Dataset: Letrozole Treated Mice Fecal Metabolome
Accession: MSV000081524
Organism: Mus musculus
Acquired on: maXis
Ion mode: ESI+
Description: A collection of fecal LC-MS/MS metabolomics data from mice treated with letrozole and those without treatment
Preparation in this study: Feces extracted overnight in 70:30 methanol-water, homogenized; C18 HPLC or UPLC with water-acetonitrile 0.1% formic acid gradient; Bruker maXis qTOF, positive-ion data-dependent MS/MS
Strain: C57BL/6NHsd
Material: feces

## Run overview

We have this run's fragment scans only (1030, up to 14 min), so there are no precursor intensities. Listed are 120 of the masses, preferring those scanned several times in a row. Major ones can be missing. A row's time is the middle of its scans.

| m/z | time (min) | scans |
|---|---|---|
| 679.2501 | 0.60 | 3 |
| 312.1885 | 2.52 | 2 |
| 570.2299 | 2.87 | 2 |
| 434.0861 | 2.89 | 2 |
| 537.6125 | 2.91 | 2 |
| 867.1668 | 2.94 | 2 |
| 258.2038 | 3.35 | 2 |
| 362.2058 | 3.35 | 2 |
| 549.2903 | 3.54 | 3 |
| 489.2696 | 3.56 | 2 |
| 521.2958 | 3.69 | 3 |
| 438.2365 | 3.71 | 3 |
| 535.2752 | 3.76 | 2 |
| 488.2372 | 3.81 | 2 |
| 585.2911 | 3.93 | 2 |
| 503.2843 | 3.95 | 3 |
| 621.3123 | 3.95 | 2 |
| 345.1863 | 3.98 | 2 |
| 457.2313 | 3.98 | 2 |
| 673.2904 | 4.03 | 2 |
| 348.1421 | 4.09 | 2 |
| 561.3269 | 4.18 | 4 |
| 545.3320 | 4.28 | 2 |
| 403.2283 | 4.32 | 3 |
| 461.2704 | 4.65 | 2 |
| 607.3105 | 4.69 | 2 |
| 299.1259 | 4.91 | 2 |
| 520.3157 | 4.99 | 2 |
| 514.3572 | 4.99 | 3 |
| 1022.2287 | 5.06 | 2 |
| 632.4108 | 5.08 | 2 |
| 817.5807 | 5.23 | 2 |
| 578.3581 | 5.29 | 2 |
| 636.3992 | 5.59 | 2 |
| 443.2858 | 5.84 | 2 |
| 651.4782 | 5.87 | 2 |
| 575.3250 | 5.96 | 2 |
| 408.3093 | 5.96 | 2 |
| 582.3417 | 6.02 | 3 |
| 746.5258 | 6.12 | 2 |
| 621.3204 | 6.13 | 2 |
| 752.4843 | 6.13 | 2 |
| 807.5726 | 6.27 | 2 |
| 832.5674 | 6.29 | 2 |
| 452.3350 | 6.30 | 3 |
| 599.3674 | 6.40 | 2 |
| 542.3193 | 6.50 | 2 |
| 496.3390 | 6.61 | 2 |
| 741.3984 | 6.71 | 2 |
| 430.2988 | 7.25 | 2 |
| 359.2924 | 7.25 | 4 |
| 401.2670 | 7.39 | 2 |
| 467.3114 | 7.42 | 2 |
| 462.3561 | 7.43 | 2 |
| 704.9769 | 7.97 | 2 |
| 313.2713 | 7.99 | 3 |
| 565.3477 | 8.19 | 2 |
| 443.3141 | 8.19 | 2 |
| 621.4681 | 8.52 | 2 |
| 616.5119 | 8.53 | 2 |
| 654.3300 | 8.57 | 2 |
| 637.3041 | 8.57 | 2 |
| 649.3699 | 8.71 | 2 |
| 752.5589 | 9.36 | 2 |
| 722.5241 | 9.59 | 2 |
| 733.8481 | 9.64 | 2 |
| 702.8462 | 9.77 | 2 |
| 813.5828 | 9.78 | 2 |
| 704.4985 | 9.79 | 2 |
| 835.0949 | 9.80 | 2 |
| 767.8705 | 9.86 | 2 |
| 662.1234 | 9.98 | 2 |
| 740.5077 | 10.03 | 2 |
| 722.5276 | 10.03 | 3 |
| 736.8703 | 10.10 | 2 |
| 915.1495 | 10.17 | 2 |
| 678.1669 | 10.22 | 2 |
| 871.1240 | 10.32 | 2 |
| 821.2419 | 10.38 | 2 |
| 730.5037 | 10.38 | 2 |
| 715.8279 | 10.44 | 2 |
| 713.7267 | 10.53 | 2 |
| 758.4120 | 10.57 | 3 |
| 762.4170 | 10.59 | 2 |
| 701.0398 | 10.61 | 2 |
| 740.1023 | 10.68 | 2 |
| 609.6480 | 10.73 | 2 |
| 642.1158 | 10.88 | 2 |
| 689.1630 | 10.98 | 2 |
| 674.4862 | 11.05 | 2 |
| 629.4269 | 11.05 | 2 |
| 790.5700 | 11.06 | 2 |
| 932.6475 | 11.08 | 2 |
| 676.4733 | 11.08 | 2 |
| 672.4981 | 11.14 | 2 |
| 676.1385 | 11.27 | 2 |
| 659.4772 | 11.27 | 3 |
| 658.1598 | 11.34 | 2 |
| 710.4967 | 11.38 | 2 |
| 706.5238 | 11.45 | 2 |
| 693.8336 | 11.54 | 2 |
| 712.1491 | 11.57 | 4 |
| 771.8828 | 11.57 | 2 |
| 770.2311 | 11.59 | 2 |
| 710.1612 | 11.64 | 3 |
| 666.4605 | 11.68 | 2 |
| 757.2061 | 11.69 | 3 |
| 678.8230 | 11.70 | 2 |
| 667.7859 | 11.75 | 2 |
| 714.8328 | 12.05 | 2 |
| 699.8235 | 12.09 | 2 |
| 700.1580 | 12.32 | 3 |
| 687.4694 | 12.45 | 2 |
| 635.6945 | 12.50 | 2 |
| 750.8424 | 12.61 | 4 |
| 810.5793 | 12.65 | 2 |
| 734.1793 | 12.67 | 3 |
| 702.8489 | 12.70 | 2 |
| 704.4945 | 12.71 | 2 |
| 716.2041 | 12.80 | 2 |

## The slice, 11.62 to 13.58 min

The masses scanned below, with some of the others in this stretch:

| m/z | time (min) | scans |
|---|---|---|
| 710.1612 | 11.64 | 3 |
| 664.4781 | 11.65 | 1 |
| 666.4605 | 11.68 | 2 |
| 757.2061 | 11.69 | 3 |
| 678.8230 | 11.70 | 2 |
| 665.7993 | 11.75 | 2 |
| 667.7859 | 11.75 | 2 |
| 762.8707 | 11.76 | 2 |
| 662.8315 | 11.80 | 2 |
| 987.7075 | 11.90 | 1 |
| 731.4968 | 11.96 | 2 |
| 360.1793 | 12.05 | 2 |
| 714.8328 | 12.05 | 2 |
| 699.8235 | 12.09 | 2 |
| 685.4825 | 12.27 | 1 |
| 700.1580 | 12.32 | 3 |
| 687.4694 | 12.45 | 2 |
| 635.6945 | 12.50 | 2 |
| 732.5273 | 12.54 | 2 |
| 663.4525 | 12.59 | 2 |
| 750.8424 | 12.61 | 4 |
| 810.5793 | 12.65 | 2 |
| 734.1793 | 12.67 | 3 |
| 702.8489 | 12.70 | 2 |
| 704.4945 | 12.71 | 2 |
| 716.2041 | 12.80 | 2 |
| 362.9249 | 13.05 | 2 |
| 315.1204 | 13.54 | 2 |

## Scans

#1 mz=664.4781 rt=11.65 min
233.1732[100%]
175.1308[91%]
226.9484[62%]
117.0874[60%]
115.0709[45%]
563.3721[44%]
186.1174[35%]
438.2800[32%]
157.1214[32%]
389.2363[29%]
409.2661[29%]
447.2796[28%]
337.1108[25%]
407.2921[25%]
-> Fragments with one fitting formula: 157.1214 C9H17O2+. Formula: undetermined. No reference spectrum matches.

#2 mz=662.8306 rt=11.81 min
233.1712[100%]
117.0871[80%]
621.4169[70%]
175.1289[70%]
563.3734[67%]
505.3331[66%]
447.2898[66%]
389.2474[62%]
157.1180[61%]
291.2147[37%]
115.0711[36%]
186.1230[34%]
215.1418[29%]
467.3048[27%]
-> Formula: undetermined. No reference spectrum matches.

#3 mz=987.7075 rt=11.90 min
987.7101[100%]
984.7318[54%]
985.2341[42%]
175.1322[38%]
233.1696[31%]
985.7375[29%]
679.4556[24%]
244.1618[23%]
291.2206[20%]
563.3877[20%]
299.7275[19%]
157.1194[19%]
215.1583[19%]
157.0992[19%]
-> Fragments with one fitting formula: 157.0992 C12H13+. Formula: undetermined. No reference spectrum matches.

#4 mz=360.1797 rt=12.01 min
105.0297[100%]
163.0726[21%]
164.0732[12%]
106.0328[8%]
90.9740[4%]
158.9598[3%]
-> Best ion formula, uncertain: C20H26NO5+. This spectrum alone may not be enough to confirm it. Much of the strong signal is not assigned to this ion.

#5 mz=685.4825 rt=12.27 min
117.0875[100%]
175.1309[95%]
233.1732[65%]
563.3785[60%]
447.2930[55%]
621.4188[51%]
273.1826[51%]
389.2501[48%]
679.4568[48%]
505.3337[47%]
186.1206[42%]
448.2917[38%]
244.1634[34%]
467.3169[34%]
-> Formula: undetermined. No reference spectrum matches.

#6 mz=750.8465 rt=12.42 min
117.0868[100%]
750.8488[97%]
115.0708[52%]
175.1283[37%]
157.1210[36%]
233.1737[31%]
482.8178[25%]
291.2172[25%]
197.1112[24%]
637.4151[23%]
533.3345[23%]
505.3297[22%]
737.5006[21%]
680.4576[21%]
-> Fragments with one fitting formula: 157.1210 C9H17O2+. Formula: undetermined. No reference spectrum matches.

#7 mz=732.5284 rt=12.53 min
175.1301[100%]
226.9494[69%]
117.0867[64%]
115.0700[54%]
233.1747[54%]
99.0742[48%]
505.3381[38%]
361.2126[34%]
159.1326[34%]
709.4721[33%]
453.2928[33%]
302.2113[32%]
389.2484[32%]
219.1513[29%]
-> Formula: undetermined. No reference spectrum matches.

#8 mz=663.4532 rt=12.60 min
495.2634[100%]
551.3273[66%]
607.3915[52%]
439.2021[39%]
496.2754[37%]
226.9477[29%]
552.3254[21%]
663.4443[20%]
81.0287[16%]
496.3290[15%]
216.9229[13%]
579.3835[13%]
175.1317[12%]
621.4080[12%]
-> Tentatively Tris(2,4-di-tert-butylphenyl)phosphate, CC(C)(C)c1ccc(OP(=O)(Oc2ccc(C(C)(C)C)cc2C(C)(C)C)Oc2ccc(C(C)(C)C)cc2C(C)(C)C)c(C(C)(C)C)c1 or a related isomer (C42H63O4P, [M+H]+).

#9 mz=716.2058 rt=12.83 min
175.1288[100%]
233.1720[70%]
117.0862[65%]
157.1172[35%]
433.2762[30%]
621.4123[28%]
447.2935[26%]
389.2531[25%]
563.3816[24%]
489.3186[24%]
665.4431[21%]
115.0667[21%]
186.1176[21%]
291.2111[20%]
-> Formula: undetermined. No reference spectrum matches.

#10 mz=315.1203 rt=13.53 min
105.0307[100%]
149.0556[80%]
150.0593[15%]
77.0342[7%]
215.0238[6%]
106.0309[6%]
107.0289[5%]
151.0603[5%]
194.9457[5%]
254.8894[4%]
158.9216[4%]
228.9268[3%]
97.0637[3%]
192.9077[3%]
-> Composition C18H19O5+; not identified further. Much of the strong signal is not assigned to this ion.

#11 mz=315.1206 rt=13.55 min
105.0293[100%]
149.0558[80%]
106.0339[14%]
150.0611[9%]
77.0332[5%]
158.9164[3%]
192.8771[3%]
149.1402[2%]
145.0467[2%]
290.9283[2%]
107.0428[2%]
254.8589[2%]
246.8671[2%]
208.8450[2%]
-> Composition C18H19O5+; not identified further. A better scan would help confirm this. Much of the strong signal is not assigned to this ion.

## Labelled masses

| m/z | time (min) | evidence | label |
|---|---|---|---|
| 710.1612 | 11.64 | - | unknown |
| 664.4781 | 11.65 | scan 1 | unknown |
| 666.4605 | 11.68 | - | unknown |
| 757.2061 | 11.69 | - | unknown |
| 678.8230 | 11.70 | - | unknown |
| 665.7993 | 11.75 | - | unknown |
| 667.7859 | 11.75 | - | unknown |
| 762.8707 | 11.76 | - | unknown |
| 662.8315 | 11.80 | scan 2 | unknown |
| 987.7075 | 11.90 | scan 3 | unknown |
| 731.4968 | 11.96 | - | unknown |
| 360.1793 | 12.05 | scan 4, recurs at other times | tentatively C20H26NO5+ (the spectrum may be mixed) (perhaps background, or a peak's tail) |
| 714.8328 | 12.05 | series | likely an ethoxylated polymer, in a series with steps of C2H4O |
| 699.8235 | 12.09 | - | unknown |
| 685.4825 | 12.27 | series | likely an ethoxylated polymer, in a series with steps of C2H4O |
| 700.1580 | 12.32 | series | likely an ethoxylated polymer, in a series with steps of C2H4O |
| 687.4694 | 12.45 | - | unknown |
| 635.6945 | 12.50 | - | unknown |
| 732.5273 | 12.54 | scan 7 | unknown |
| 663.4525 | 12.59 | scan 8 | tentatively Tris(2,4-di-tert-butylphenyl)phosphate or an isomer, C42H63O4P [M+H]+, usually a lab contaminant |
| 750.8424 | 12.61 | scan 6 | unknown |
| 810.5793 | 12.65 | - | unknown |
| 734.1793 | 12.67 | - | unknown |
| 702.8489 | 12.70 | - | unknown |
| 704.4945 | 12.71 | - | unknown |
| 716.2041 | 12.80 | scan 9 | unknown |
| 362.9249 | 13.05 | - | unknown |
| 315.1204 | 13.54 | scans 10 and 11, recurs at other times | probably C18H19O5+ (the spectrum may be mixed) (perhaps background, or a peak's tail) |